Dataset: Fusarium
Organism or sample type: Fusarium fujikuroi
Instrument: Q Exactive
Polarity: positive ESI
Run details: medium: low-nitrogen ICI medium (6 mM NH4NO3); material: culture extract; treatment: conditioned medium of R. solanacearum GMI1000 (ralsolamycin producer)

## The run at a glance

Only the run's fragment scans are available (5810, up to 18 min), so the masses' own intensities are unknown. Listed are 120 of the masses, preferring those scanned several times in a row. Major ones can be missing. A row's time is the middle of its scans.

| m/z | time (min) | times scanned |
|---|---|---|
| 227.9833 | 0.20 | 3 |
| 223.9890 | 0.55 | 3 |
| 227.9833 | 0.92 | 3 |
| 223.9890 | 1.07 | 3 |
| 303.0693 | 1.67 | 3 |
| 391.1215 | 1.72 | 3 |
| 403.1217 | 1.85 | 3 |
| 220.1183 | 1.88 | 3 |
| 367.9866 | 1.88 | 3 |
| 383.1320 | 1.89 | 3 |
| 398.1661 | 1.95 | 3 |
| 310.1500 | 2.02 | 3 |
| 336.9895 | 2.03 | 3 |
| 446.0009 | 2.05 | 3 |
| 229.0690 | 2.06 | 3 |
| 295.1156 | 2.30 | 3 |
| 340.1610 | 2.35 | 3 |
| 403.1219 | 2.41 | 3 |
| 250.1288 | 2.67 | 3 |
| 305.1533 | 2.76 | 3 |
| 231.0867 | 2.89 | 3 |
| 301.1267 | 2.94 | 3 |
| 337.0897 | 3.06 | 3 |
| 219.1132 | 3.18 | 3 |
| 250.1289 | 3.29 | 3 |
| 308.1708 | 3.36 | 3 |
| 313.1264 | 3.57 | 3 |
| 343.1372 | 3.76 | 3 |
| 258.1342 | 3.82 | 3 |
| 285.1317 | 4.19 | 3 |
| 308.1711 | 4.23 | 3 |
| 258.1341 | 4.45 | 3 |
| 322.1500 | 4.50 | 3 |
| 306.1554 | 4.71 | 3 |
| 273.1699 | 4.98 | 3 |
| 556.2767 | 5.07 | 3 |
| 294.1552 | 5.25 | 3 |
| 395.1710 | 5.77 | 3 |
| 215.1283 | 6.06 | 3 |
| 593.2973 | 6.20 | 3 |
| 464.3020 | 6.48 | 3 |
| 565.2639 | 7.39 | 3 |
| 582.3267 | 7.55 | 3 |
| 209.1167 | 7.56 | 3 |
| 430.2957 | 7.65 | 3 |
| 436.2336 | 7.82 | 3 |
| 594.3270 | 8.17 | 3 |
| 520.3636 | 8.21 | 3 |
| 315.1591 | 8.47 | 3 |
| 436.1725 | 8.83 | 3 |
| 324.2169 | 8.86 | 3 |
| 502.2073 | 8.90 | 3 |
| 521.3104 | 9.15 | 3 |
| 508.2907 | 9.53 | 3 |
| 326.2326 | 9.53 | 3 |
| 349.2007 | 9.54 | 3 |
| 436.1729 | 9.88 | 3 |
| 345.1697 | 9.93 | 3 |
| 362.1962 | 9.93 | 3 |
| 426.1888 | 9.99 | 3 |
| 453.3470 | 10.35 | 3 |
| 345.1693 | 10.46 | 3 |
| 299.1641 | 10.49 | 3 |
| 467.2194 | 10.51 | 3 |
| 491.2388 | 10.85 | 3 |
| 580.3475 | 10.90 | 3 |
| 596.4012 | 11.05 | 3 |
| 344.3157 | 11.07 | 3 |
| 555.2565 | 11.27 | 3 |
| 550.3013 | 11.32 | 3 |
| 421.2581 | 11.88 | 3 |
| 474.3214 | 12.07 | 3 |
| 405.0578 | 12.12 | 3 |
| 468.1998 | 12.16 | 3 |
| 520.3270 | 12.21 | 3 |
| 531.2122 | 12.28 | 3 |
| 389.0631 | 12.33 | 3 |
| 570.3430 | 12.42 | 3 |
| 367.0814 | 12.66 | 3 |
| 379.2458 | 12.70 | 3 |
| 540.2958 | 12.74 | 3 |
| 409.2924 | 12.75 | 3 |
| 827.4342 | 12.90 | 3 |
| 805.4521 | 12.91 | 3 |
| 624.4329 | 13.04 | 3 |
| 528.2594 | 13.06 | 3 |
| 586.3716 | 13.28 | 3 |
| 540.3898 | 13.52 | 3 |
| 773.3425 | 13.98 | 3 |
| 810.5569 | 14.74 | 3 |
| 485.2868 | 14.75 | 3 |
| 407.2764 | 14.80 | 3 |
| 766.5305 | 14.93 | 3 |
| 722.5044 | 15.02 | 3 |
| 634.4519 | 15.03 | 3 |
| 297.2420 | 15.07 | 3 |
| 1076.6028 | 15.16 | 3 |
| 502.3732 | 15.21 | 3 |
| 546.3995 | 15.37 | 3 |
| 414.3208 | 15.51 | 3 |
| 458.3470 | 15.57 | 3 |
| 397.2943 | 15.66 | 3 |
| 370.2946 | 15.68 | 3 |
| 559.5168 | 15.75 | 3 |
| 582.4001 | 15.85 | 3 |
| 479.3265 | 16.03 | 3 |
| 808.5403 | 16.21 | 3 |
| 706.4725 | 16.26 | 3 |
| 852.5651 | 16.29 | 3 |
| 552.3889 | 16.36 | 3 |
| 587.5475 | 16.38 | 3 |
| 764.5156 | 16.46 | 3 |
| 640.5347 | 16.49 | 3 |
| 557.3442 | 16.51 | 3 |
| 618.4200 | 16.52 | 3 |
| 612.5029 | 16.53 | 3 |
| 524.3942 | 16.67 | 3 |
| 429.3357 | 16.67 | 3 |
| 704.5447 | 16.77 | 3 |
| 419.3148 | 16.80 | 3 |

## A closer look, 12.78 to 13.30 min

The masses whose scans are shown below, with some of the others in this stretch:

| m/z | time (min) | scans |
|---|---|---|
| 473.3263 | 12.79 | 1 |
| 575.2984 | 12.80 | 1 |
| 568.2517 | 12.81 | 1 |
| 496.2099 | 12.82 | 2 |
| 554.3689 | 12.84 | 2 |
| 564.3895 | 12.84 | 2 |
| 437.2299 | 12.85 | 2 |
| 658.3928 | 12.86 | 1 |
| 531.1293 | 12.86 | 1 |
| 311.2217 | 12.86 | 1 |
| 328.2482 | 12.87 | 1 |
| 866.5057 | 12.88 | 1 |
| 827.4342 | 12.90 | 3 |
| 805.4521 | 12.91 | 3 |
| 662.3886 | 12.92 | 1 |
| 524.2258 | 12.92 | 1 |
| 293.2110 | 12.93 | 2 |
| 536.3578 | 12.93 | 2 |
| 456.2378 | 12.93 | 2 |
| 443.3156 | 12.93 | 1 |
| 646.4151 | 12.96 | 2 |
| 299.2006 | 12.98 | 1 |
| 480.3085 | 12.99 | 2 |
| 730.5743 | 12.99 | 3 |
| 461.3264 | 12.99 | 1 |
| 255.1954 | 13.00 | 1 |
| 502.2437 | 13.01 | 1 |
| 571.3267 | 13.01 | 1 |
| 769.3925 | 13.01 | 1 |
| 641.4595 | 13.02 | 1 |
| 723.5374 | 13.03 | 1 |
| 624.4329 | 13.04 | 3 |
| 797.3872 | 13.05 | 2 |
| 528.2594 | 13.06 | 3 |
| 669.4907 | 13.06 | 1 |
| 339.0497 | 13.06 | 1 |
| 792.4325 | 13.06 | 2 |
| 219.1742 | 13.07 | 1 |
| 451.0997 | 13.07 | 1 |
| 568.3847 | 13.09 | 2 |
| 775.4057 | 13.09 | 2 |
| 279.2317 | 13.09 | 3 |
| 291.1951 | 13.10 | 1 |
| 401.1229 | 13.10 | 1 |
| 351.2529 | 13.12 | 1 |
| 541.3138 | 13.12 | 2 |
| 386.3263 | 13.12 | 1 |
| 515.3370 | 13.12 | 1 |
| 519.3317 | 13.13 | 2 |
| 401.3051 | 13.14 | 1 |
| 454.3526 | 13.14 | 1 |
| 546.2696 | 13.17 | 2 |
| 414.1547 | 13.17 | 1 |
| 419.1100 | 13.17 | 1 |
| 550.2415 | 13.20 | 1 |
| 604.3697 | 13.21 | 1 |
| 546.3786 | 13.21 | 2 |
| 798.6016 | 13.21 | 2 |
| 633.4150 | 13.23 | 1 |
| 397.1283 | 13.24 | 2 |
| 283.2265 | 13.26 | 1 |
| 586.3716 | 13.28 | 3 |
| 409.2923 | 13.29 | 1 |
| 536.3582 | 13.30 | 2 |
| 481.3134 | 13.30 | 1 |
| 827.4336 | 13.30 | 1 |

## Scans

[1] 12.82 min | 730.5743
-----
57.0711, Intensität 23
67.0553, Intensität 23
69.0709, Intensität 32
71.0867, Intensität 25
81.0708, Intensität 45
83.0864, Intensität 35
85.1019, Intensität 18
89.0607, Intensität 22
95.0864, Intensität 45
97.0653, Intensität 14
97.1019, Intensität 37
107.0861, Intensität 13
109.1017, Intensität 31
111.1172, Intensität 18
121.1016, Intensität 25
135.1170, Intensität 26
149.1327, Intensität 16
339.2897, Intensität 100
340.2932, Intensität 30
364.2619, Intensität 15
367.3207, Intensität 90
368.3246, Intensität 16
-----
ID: Ion formula C41H81NO7P+; adduct and structure open. Confidence 1.00. Class: Glycerophospholipids.
Peaks: 67.0553 C5H7+ | 69.0709 C5H9+ | 71.0867 C5H11+ | 81.0708 C6H9+ | 83.0864 C6H11+ | 85.1019 C6H13+ | 95.0864 C7H11+ | 97.0653 C6H9O+ | 97.1019 C7H13+ | 107.0861 C8H11+ | 109.1017 C8H13+ | 111.1172 C8H15+ | 121.1016 C9H13+ | 135.1170 C10H15+ | 149.1327 C11H17+ | 339.2897 C21H39O3+ | 364.2619 C18H39NO4P+ | 367.3207 C23H43O3+

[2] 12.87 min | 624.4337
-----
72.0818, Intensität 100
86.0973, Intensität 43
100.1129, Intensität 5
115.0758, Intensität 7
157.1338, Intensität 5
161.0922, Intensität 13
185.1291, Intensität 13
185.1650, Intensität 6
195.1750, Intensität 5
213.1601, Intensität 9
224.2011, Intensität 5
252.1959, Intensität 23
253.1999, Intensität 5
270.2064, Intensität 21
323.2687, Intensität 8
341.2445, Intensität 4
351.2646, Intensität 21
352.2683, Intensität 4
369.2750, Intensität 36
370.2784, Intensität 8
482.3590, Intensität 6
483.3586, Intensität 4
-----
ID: Tentative composition C32H58N5O7+. This scan alone may not settle the call. Confidence 0.77.
Peaks: 72.0818 C4H10N+ | 86.0973 C5H12N+ | 100.1129 C6H14N+ | 115.0758 C6H11O2+ | 157.1338 C8H17N2O+ | 161.0922 C6H13N2O3+ | 185.1291 C9H17N2O2+ | 185.1650 C10H21N2O+ | 195.1750 C13H23O+ | 213.1601 C11H21N2O2+ | 224.2011 C14H26NO+ | 252.1959 C15H26NO2+ | 270.2064 C15H28NO3+ | 341.2445 C18H33N2O4+ | 351.2646 C20H35N2O3+ | 369.2750 C20H37N2O4+ | 483.3586 C30H47N2O3+

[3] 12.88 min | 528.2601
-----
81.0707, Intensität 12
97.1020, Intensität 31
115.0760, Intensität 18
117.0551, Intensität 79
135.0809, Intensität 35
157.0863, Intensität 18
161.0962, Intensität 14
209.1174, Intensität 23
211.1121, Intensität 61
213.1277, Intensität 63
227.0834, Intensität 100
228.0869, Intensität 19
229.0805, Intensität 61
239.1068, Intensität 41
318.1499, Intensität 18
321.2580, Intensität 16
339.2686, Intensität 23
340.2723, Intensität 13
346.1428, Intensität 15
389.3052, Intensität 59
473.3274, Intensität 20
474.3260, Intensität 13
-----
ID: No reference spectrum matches. No formula scored well. Low-mass fragments fit 117.0551 C5H9O3+, 115.0760 C6H11O2+, 97.1020 C7H13+, 81.0707 C6H9+.

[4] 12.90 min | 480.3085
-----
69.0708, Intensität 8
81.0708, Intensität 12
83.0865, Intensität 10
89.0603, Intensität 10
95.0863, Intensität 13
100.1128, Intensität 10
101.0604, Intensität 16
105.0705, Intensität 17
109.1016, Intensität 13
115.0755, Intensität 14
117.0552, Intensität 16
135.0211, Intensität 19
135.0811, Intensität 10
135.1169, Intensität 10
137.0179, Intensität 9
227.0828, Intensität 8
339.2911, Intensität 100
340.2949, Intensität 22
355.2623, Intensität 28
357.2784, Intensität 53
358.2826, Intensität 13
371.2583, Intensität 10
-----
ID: Level 3: LPE 18:1 | C23H46NO7P | [M+H]+. The chain is known only by its carbons and double bonds.
Peaks: 69.0708 C5H9+ | 81.0708 C6H9+ | 83.0865 C6H11+ | 89.0603 C4H9O2+ | 95.0863 C7H11+ | 100.1128 C6H14N+ | 101.0604 C5H9O2+ | 105.0705 C8H9+ | 109.1016 C8H13+ | 115.0755 C6H11O2+ | 117.0552 C5H9O3+ | 135.0211 C4H8O3P+ | 135.1169 C10H15+ | 227.0828 C11H16O3P+ | 339.2911 C21H39O3+ | 355.2623 C17H40O5P+ | 371.2583 C17H40O6P+

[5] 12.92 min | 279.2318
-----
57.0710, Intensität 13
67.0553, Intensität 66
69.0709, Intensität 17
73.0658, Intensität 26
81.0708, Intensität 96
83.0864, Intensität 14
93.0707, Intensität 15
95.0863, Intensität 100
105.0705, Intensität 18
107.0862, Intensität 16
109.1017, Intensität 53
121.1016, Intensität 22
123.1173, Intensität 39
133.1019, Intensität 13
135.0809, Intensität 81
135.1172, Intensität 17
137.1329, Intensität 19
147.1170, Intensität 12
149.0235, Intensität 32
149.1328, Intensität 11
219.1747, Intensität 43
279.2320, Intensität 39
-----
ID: Ion formula C18H31O2+; adduct and structure open. Confidence 1.00. Class: Fatty Acyls.
Peaks: 57.0710 C4H9+ | 67.0553 C5H7+ | 69.0709 C5H9+ | 73.0658 C4H9O+ | 81.0708 C6H9+ | 83.0864 C6H11+ | 93.0707 C7H9+ | 95.0863 C7H11+ | 105.0705 C8H9+ | 107.0862 C8H11+ | 109.1017 C8H13+ | 121.1016 C9H13+ | 123.1173 C9H15+ | 133.1019 C10H13+ | 135.1172 C10H15+ | 137.1329 C10H17+ | 147.1170 C11H15+ | 149.1328 C11H17+ | 219.1747 C15H23O+ (C3H8O lost) | 279.2320 C18H31O2+ precursor

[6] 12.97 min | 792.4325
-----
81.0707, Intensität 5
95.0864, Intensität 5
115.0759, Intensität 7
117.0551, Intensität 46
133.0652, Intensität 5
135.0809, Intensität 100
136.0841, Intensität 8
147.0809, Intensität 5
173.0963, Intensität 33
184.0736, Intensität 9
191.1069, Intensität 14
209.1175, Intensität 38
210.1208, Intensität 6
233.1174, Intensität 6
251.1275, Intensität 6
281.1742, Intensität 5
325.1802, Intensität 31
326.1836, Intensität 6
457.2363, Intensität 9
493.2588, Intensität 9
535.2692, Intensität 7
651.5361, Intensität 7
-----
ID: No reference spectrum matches. No formula scored well. Low-mass fragments fit 117.0551 C5H9O3+, 115.0759 C6H11O2+, 95.0864 C7H11+.

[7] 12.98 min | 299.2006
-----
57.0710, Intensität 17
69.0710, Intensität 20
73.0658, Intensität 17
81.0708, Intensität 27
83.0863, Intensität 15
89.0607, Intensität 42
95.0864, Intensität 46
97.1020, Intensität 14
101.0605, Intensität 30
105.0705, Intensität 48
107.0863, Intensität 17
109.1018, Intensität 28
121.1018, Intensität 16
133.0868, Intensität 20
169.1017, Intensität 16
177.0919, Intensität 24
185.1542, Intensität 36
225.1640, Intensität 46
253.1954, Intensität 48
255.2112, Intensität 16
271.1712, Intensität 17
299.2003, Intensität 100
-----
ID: Ion formula C20H27O2+; adduct and structure open. Confidence 0.99.
Peaks: 57.0710 C4H9+ | 69.0710 C5H9+ | 73.0658 C4H9O+ | 81.0708 C6H9+ | 83.0863 C6H11+ | 95.0864 C7H11+ | 97.1020 C7H13+ | 101.0605 C5H9O2+ | 105.0705 C8H9+ | 107.0863 C8H11+ | 109.1018 C8H13+ | 121.1018 C9H13+ | 169.1017 C13H13+ | 177.0919 C11H13O2+ | 185.1542 C11H21O2+ | 225.1640 C17H21+ (C3H6O2 lost) | 253.1954 C19H25+ (CH2O2 lost) | 255.2112 C19H27+ (CO2 lost) | 271.1712 C18H23O2+ (C2H4 lost) | 299.2003 C20H27O2+ precursor

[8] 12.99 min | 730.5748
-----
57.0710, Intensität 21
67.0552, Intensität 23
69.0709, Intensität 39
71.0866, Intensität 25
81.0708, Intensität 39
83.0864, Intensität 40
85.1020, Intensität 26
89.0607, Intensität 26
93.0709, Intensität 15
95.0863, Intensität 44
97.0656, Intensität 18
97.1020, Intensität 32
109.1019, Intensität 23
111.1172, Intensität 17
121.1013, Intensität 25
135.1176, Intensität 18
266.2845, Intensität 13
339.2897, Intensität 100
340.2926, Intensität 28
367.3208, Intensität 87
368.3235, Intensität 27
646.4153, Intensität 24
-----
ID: Ion formula C41H81NO7P+; adduct and structure open. Confidence 1.00. Class: Glycerophospholipids.
Peaks: 57.0710 C4H9+ | 67.0552 C5H7+ | 69.0709 C5H9+ | 71.0866 C5H11+ | 81.0708 C6H9+ | 83.0864 C6H11+ | 85.1020 C6H13+ | 93.0709 C7H9+ | 95.0863 C7H11+ | 97.0656 C6H9O+ | 97.1020 C7H13+ | 109.1019 C8H13+ | 111.1172 C8H15+ | 121.1013 C9H13+ | 135.1176 C10H15+ | 266.2845 C18H36N+ | 339.2897 C21H39O3+ | 367.3208 C23H43O3+

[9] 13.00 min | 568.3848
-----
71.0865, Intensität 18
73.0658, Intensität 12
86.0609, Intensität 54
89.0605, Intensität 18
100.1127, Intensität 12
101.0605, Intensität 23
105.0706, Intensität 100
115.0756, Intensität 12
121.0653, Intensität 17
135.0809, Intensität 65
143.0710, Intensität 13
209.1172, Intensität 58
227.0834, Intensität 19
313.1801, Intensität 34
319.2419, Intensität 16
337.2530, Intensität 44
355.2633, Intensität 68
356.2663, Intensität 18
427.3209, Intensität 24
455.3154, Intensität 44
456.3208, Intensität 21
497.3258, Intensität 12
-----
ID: Tentative composition C31H54NO8+. This scan alone may not settle the call. Confidence 0.79.
Peaks: 71.0865 C5H11+ | 73.0658 C4H9O+ | 101.0605 C5H9O2+ | 105.0706 C8H9+ | 115.0756 C6H11O2+ | 143.0710 C7H11O3+ | 209.1172 C12H17O3+ | 427.3209 C28H43O3+ | 455.3154 C29H43O4+ | 497.3258 C31H45O5+

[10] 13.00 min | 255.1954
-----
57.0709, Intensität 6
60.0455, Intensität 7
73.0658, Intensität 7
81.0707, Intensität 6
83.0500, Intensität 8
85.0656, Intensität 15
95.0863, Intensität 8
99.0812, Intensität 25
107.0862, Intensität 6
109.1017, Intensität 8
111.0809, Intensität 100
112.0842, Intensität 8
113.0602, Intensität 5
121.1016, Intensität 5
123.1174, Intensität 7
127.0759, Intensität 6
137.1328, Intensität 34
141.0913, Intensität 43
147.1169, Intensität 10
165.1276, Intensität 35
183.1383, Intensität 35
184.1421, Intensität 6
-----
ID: C15H27O3+; most likely C15H26O3 as [M+H]+. No structure assigned. Confidence 0.94.
Peaks: 57.0709 C4H9+ | 73.0658 C4H9O+ | 81.0707 C6H9+ | 83.0500 C5H7O+ | 85.0656 C5H9O+ | 95.0863 C7H11+ | 99.0812 C6H11O+ | 107.0862 C8H11+ | 109.1017 C8H13+ | 111.0809 C7H11O+ | 113.0602 C6H9O2+ | 121.1016 C9H13+ | 123.1174 C9H15+ | 127.0759 C7H11O2+ | 137.1328 C10H17+ | 141.0913 C8H13O2+ | 165.1276 C11H17O+ (C4H10O2 lost) | 183.1383 C11H19O2+ (C4H8O lost)

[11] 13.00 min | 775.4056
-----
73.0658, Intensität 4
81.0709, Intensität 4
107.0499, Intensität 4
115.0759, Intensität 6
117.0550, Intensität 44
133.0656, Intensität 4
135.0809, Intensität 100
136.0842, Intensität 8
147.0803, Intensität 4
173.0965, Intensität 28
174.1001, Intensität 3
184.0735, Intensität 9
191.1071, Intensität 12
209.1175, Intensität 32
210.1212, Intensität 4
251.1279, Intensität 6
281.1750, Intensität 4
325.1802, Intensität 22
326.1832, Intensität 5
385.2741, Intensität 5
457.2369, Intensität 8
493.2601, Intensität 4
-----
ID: Tentative composition C45H59O11+. This ion alone may not settle the call. Confidence 0.54.
Peaks: 115.0759 C6H11O2+ | 117.0550 C5H9O3+ | 133.0656 C9H9O+ | 147.0803 C10H11O+ | 173.0965 C12H13O+ | 191.1071 C12H15O2+ | 209.1175 C12H17O3+ | 251.1279 C14H19O4+ | 325.1802 C21H25O3+ | 385.2741 C25H37O3+ | 457.2369 C30H33O4+ | 493.2601 C30H37O6+

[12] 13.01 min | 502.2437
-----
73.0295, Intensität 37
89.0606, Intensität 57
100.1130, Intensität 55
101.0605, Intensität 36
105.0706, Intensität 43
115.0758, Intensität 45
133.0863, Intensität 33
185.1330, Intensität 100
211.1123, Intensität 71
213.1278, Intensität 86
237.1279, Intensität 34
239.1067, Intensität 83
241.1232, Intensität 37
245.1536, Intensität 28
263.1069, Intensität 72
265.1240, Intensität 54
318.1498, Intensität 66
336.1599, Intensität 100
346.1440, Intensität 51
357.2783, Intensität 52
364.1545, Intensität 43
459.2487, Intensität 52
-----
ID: C27H36NO8+; most likely C27H35NO8 as [M+H]+. No structure assigned. Confidence 0.93.
Peaks: 73.0295 C3H5O2+ | 100.1130 C6H14N+ | 101.0605 C5H9O2+ | 105.0706 C8H9+ | 115.0758 C6H11O2+ | 185.1330 C14H17+ | 211.1123 C15H15O+ | 213.1278 C15H17O+ | 237.1279 C17H17O+ | 239.1067 C16H15O2+ | 241.1232 C16H17O2+ | 245.1536 C16H21O2+ | 263.1069 C18H15O2+ | 265.1240 C18H17O2+ | 336.1599 C21H22NO3+ | 346.1440 C19H22O6+• | 364.1545 C19H24O7+•

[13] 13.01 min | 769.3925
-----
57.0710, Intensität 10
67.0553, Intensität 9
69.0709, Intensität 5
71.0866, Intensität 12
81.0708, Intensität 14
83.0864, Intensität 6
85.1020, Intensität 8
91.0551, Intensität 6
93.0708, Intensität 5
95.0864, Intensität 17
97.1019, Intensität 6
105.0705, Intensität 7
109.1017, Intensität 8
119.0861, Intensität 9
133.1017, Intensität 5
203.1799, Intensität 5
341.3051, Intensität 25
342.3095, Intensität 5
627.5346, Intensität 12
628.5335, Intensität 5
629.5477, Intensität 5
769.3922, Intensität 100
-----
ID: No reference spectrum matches. No formula scored well. Low-mass fragments fit 133.1017 C10H13+, 119.0861 C9H11+, 109.1017 C8H13+, 105.0705 C8H9+, 97.1019 C7H13+, 95.0864 C7H11+, 93.0708 C7H9+, 91.0551 C7H7+, 85.1020 C6H13+, 83.0864 C6H11+, 81.0708 C6H9+, 71.0866 C5H11+, 69.0709 C5H9+.

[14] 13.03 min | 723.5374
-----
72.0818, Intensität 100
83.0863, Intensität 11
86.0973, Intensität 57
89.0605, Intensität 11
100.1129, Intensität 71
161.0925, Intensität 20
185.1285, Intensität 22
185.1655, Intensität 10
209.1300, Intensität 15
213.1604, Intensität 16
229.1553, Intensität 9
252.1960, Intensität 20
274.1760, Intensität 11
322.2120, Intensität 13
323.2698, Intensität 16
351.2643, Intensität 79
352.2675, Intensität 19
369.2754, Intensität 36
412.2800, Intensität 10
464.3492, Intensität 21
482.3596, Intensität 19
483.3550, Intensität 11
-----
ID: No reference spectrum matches. No formula scored well. Low-mass fragments fit 161.0925 C6H13N2O3+, 100.1129 C6H14N+, 89.0605 C4H9O2+, 86.0973 C5H12N+, 83.0863 C6H11+, 72.0818 C4H10N+.

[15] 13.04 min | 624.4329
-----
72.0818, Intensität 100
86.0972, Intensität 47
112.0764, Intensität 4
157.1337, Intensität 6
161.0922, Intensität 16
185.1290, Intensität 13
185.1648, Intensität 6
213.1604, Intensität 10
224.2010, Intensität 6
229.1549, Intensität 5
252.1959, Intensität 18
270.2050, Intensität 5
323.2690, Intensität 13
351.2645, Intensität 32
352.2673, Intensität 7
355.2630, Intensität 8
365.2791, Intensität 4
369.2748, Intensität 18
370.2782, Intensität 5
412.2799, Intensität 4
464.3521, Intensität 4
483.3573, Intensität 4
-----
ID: Ion formula C32H58N5O7+; adduct and structure open. This ion alone may not settle the call. Confidence 0.94.
Peaks: 72.0818 C4H10N+ | 86.0972 C5H12N+ | 112.0764 C6H10NO+ | 157.1337 C8H17N2O+ | 161.0922 C6H13N2O3+ | 185.1290 C9H17N2O2+ | 185.1648 C10H21N2O+ | 213.1604 C11H21N2O2+ | 224.2010 C14H26NO+ | 229.1549 C11H21N2O3+ | 252.1959 C15H26NO2+ | 351.2645 C20H35N2O3+ | 369.2748 C20H37N2O4+

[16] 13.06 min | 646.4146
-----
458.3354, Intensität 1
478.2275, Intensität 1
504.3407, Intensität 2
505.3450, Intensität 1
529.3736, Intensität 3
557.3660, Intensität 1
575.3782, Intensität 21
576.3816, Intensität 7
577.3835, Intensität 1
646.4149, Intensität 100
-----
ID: [M+Na]+ of C32H57N5O7; a weak lead is Chrysogeamide B, CCCCCCC(C)C1CC(=O)NCC(=O)NC(C(C)C)C(=O)NC(CC(C)C)C(=O)NC(C)C(=O)NC(C(C)C)C(=O)O1 or something close to it. Confidence 0.51. Class: Peptidomimetics. This ion alone may not settle the call.
Peaks: 478.2275 C20H33N5NaO7+ | 575.3782 C29H52N4NaO6+ (C3H5NO lost) | 646.4149 C32H57N5NaO7+ precursor

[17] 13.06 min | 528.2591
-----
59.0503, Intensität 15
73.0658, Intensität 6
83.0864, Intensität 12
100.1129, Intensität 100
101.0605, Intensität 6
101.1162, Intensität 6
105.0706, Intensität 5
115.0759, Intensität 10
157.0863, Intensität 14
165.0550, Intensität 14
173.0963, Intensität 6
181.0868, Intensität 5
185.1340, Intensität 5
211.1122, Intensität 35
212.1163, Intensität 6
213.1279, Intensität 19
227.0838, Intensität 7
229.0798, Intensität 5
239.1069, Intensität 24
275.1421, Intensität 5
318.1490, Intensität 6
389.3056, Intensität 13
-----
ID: Ion formula C29H38NO8+; adduct and structure open. This ion alone may not settle the call. Confidence 0.94.
Peaks: 59.0503 C3H7O+ | 73.0658 C4H9O+ | 83.0864 C6H11+ | 100.1129 C6H14N+ | 101.0605 C5H9O2+ | 105.0706 C8H9+ | 115.0759 C6H11O2+ | 157.0863 C8H13O3+ | 165.0550 C9H9O3+ | 173.0963 C12H13O+ | 181.0868 C10H13O3+ | 185.1340 C14H17+ | 211.1122 C15H15O+ | 213.1279 C15H17O+ | 239.1069 C16H15O2+ | 318.1490 C21H20NO2+

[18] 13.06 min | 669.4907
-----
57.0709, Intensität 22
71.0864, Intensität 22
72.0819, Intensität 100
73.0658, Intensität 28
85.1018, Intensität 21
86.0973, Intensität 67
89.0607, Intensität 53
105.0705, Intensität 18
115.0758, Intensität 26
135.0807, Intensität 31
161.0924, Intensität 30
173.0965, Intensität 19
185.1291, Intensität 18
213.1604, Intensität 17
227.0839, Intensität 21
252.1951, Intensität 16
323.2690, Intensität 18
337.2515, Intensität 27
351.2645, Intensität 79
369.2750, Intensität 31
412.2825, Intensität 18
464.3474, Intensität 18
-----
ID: Tentative composition C34H65N6O7+. Confidence 0.58.
Peaks: 57.0709 C4H9+ | 71.0864 C5H11+ | 72.0819 C4H10N+ | 73.0658 C4H9O+ | 85.1018 C6H13+ | 86.0973 C5H12N+ | 105.0705 C8H9+ | 115.0758 C6H11O2+ | 161.0924 C6H13N2O3+ | 173.0965 C12H13O+ | 185.1291 C9H17N2O2+ | 213.1604 C11H21N2O2+ | 252.1951 C13H24N4O+• | 351.2645 C20H35N2O3+ | 369.2750 C20H37N2O4+ | 412.2825 C21H38N3O5+
Ranked candidates for C34H61N5O7 [M+NH4]+: emericellamide B, CCCCCCC(C)CC(C)C1OC(=O)C(C)NC(=O)C(C)NC(=O)C(CC(C)C)NC(=O)C(C(C)C)NC(=O)CNC(=O)C1C: 15% | none of these: 85%

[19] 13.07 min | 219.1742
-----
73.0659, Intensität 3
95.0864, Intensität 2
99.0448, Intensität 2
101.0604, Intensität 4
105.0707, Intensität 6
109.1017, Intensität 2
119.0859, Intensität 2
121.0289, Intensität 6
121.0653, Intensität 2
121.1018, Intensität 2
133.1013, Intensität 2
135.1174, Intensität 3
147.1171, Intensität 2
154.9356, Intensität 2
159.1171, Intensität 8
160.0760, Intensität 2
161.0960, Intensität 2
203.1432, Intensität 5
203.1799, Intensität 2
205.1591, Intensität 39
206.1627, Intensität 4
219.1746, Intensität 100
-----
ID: Ion formula C15H23O+; adduct and structure open. Confidence 1.00.
Peaks: 73.0659 C4H9O+ | 95.0864 C7H11+ | 105.0707 C8H9+ | 109.1017 C8H13+ | 119.0859 C9H11+ | 121.1018 C9H13+ (C6H10O lost) | 133.1013 C10H13+ (C5H10O lost) | 135.1174 C10H15+ (C5H8O lost) | 147.1171 C11H15+ (C4H8O lost) | 159.1171 C12H15+ (C3H8O lost) | 161.0960 C11H13O+ (C4H10 lost) | 203.1432 C14H19O+ (CH4 lost) | 205.1591 C14H21O+ (CH2 lost) | 219.1746 C15H23O+ precursor
Ranked candidates for C15H24O2 [M+H-H2O]+: 2,6-di-tert-butyl-4-methoxyphenol, COc1cc(C(C)(C)C)c(O)c(C(C)(C)C)c1: 12% | 3,5-Di-tert-butyl-4-hydroxybenzyl alcohol, CC(C)(C)c1cc(CO)cc(C(C)(C)C)c1O: 10% | none of these: 78%

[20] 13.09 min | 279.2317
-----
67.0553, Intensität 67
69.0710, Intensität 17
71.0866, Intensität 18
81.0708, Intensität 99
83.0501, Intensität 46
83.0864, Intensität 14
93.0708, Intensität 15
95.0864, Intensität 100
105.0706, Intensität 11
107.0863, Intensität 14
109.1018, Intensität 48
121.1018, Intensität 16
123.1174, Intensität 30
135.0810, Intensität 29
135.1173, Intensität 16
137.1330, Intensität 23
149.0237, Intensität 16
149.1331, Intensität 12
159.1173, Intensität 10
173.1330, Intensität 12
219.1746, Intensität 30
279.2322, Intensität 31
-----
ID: Ion formula C18H31O2+; adduct and structure open. Confidence 1.00. Class: Fatty Acyls.
Peaks: 67.0553 C5H7+ | 69.0710 C5H9+ | 71.0866 C5H11+ | 81.0708 C6H9+ | 83.0501 C5H7O+ | 83.0864 C6H11+ | 93.0708 C7H9+ | 95.0864 C7H11+ | 105.0706 C8H9+ | 107.0863 C8H11+ | 109.1018 C8H13+ | 121.1018 C9H13+ | 123.1174 C9H15+ | 135.1173 C10H15+ | 137.1330 C10H17+ | 149.1331 C11H17+ | 219.1746 C15H23O+ (C3H8O lost) | 279.2322 C18H31O2+ precursor

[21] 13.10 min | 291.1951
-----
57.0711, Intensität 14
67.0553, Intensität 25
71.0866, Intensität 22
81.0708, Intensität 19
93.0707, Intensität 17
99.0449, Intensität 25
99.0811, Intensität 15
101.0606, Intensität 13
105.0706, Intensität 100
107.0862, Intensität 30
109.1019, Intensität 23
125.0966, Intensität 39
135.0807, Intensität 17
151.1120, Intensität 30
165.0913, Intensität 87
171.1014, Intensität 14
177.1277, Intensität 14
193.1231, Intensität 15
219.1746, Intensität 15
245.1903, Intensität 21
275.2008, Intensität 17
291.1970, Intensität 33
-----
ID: Ion formula C18H27O3+; adduct and structure open. Confidence 0.99.
Peaks: 67.0553 C5H7+ | 71.0866 C5H11+ | 81.0708 C6H9+ | 93.0707 C7H9+ | 99.0449 C5H7O2+ | 99.0811 C6H11O+ | 101.0606 C5H9O2+ | 105.0706 C8H9+ | 107.0862 C8H11+ | 109.1019 C8H13+ | 125.0966 C8H13O+ | 151.1120 C10H15O+ | 165.0913 C10H13O2+ | 171.1014 C9H15O3+ | 177.1277 C12H17O+ | 193.1231 C12H17O2+ (C6H10O lost) | 219.1746 C15H23O+ (C3H4O2 lost) | 245.1903 C17H25O+ (CH2O2 lost) | 291.1970 C18H27O3+ precursor

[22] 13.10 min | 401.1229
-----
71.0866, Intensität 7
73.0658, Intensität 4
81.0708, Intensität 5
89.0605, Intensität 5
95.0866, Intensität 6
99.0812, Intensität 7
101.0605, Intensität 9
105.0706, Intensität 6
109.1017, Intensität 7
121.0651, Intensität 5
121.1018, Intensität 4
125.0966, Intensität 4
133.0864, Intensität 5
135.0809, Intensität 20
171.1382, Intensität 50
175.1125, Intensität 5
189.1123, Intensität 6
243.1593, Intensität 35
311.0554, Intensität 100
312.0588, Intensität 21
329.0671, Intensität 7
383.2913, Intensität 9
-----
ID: Tentative composition C21H21O8+. Confidence 0.81.
Peaks: 71.0866 C5H11+ | 73.0658 C4H9O+ | 81.0708 C6H9+ | 89.0605 C4H9O2+ | 95.0866 C7H11+ | 99.0812 C6H11O+ | 101.0605 C5H9O2+ | 105.0706 C8H9+ | 109.1017 C8H13+ | 125.0966 C8H13O+ | 133.0864 C6H13O3+ | 175.1125 C12H15O+ | 311.0554 C17H11O6+ (C4H10O2 lost) | 329.0671 C17H13O7+ (C4H8O lost)

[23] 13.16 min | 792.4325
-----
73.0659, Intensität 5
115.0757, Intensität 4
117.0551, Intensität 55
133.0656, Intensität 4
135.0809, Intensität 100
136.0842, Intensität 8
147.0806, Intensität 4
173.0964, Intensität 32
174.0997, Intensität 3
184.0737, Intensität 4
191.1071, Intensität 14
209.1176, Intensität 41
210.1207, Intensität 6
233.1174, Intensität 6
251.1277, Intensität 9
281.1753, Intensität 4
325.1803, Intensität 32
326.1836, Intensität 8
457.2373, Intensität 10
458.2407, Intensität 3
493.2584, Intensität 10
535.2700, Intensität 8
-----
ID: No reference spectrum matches. No formula scored well. Low-mass fragments fit 117.0551 C5H9O3+.

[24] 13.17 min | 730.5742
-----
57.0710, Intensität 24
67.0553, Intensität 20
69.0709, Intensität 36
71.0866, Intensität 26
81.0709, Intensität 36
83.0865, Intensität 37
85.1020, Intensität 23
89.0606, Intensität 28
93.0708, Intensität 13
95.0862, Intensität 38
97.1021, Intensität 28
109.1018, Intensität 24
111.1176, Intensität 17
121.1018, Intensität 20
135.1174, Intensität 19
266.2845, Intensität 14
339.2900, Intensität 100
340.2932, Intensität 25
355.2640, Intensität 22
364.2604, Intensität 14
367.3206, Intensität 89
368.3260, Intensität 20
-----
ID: Ion formula C41H81NO7P+; adduct and structure open. Confidence 1.00. Class: Glycerophospholipids.
Peaks: 57.0710 C4H9+ | 67.0553 C5H7+ | 69.0709 C5H9+ | 71.0866 C5H11+ | 81.0709 C6H9+ | 83.0865 C6H11+ | 85.1020 C6H13+ | 93.0708 C7H9+ | 95.0862 C7H11+ | 97.1021 C7H13+ | 109.1018 C8H13+ | 111.1176 C8H15+ | 121.1018 C9H13+ | 135.1174 C10H15+ | 266.2845 C18H36N+ | 339.2900 C21H39O3+ | 355.2640 C24H35O2+ | 364.2604 C18H39NO4P+ | 367.3206 C23H43O3+

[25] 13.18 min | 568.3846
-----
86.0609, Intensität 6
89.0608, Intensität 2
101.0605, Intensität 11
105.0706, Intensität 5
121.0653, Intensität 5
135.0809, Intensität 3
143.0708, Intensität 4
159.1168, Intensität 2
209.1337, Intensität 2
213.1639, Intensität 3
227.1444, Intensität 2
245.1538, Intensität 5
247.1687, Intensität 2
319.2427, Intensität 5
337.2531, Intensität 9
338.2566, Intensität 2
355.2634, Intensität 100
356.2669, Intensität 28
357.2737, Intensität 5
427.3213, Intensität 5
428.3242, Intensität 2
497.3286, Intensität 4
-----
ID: C31H54NO8+; most likely C31H50O8 as [M+NH4]+. No structure assigned. Some main peaks are unassigned, so the spectrum may be mixed.

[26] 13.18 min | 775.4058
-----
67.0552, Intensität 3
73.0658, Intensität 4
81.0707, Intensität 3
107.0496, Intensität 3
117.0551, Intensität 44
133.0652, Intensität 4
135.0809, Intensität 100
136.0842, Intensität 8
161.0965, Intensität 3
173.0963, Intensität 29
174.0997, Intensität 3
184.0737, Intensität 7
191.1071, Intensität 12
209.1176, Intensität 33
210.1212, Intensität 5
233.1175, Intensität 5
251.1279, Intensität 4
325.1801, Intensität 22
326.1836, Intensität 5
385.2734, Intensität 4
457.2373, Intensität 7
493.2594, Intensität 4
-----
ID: Tentative composition C45H59O11+. This ion alone may not settle the call. Confidence 0.50.
Peaks: 117.0551 C5H9O3+ | 173.0963 C12H13O+ | 191.1071 C12H15O2+ | 209.1176 C12H17O3+ | 233.1175 C14H17O3+ | 251.1279 C14H19O4+ | 325.1801 C21H25O3+ | 385.2734 C25H37O3+ | 457.2373 C30H33O4+ | 493.2594 C30H37O6+

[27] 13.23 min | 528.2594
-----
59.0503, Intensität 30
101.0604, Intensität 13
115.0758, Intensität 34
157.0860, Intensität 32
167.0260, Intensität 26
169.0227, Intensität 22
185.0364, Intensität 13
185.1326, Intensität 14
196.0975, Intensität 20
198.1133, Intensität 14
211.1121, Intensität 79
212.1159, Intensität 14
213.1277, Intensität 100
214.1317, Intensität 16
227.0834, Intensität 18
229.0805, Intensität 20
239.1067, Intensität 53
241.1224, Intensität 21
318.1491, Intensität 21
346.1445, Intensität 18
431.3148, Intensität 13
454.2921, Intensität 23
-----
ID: Tentative composition C29H38NO8+. This ion alone may not settle the call. Confidence 0.74.
Peaks: 59.0503 C3H7O+ | 101.0604 C5H9O2+ | 115.0758 C6H11O2+ | 157.0860 C8H13O3+ | 185.1326 C14H17+ | 196.0975 C10H14NO3+ | 198.1133 C10H16NO3+ | 211.1121 C15H15O+ | 213.1277 C15H17O+ | 239.1067 C16H15O2+ | 241.1224 C16H17O2+ | 318.1491 C21H20NO2+

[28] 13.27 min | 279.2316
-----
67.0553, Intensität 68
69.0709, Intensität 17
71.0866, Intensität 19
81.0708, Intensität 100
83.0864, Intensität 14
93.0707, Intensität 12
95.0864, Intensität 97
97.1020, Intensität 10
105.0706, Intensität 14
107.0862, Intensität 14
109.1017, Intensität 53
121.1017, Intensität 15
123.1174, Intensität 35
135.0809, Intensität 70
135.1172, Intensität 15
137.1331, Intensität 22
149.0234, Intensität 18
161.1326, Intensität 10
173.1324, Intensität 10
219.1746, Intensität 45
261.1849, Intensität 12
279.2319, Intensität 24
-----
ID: Ion formula C18H31O2+; adduct and structure open. Confidence 1.00. Class: Fatty Acyls.
Peaks: 67.0553 C5H7+ | 69.0709 C5H9+ | 71.0866 C5H11+ | 81.0708 C6H9+ | 83.0864 C6H11+ | 93.0707 C7H9+ | 95.0864 C7H11+ | 97.1020 C7H13+ | 105.0706 C8H9+ | 107.0862 C8H11+ | 109.1017 C8H13+ | 121.1017 C9H13+ | 123.1174 C9H15+ | 135.1172 C10H15+ | 137.1331 C10H17+ | 161.1326 C12H17+ | 219.1746 C15H23O+ (C3H8O lost) | 279.2319 C18H31O2+ precursor

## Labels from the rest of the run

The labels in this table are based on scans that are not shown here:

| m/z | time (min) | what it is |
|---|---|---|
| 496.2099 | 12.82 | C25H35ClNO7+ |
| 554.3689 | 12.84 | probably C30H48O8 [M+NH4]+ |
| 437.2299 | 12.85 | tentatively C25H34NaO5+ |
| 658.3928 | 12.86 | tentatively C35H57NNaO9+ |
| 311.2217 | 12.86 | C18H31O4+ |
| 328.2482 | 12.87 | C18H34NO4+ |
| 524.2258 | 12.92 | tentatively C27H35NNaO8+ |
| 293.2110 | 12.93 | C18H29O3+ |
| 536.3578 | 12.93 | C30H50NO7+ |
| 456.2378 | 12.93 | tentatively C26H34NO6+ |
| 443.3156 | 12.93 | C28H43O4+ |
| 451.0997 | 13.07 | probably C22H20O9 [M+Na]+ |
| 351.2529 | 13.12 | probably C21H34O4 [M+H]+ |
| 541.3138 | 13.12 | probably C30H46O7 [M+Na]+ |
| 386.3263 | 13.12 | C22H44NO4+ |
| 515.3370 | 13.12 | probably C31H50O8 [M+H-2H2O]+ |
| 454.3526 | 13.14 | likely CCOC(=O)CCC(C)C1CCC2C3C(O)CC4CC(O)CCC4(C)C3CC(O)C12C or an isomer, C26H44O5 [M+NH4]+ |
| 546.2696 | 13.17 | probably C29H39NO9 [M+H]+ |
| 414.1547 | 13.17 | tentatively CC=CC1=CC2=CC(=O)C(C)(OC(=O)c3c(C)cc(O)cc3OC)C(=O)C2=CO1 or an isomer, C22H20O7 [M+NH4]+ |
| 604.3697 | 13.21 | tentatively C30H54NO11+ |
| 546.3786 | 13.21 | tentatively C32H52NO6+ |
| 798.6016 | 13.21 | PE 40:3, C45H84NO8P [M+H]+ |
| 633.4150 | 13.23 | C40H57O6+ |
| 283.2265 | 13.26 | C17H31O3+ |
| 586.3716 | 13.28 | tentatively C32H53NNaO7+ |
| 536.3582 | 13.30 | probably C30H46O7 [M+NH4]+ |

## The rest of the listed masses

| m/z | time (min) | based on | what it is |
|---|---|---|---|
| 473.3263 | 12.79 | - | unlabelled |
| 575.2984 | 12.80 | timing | probably [M+K]+ of the molecule that gives 554.3689 (C30H48O8) |
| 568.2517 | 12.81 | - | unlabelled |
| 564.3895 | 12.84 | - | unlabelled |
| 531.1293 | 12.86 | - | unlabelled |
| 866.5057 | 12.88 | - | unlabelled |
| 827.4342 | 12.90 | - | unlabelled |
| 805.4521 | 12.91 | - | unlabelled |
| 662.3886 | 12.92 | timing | probably [M+K]+ of the molecule that gives 646.4151 (tentatively Chrysogeamide B or an isomer) |
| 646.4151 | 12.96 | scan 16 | tentatively Chrysogeamide B or an isomer, C32H57N5O7 [M+Na]+ |
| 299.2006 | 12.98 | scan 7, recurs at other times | C20H27O2+ (perhaps background, or a peak's tail) |
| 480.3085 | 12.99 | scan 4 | LPE 18:1, C23H46NO7P [M+H]+ |
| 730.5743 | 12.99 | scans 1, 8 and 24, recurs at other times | C41H81NO7P+ (perhaps background, or a peak's tail) |
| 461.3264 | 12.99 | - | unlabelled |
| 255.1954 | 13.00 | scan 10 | probably C15H26O3 [M+H]+ |
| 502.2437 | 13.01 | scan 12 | probably C27H35NO8 [M+H]+ |
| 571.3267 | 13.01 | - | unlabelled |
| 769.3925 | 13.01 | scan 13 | unlabelled |
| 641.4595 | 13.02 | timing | probably [M+NH4]+ of the molecule that gives 646.4151 (tentatively Chrysogeamide B or an isomer) |
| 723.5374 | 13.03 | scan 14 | unlabelled |
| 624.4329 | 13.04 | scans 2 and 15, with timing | probably [M+H]+ of the molecule that gives 646.4151 (tentatively Chrysogeamide B or an isomer) |
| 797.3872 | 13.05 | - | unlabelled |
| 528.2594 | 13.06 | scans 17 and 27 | probably C29H38NO8+ |
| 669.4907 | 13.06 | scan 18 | tentatively C34H65N6O7+ |
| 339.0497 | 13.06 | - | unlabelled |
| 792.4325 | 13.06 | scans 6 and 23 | unlabelled |
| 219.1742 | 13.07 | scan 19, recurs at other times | C15H23O+ (perhaps background, or a peak's tail) |
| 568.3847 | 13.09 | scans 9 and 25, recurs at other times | probably C31H50O8 [M+NH4]+ (the spectrum may be mixed) (perhaps background, or a peak's tail) |
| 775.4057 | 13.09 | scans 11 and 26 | tentatively C45H59O11+ |
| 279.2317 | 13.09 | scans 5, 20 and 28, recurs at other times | C18H31O2+ (perhaps background, or a peak's tail) |
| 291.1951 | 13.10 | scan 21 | C18H27O3+ |
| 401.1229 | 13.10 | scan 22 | tentatively C21H21O8+ |
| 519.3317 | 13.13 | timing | probably [M+H]+ of the molecule that gives 541.3138 (C30H46O7) |
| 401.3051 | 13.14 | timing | probably [M+H-2H2O]+ of the molecule that gives 454.3526 (C26H44O5) |
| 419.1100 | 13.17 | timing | probably [M+Na]+ of the molecule that gives 414.1547 (C22H20O7) |
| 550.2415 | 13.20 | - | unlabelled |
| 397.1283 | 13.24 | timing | probably [M+H]+ of the molecule that gives 414.1547 (C22H20O7) |
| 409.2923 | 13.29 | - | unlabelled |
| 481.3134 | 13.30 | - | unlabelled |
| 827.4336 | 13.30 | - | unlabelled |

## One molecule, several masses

- At 12.84 min, 2 masses probably come from one molecule, C30H48O8: 554.3689 [M+NH4]+ and 575.2984 [M+K]+.
- At 12.96 min, 4 masses probably come from one molecule, tentatively Chrysogeamide B or an isomer (C32H57N5O7): 646.4151 [M+Na]+, 624.4329 [M+H]+, 641.4595 [M+NH4]+ and 662.3886 [M+K]+.
- At 13.12 min, 2 masses probably come from one molecule, C30H46O7: 541.3138 [M+Na]+ and 519.3317 [M+H]+.
- At 13.14 min, 2 masses probably come from one molecule, likely CCOC(=O)CCC(C)C1CCC2C3C(O)CC4CC(O)CCC4(C)C3CC(O)C12C or an isomer (C26H44O5): 454.3526 [M+NH4]+ and 401.3051 [M+H-2H2O]+.
- At 13.17 min, 3 masses probably come from one molecule, tentatively CC=CC1=CC2=CC(=O)C(C)(OC(=O)c3c(C)cc(O)cc3OC)C(=O)C2=CO1 or an isomer (C22H20O7): 414.1547 [M+NH4]+, 397.1283 [M+H]+ and 419.1100 [M+Na]+.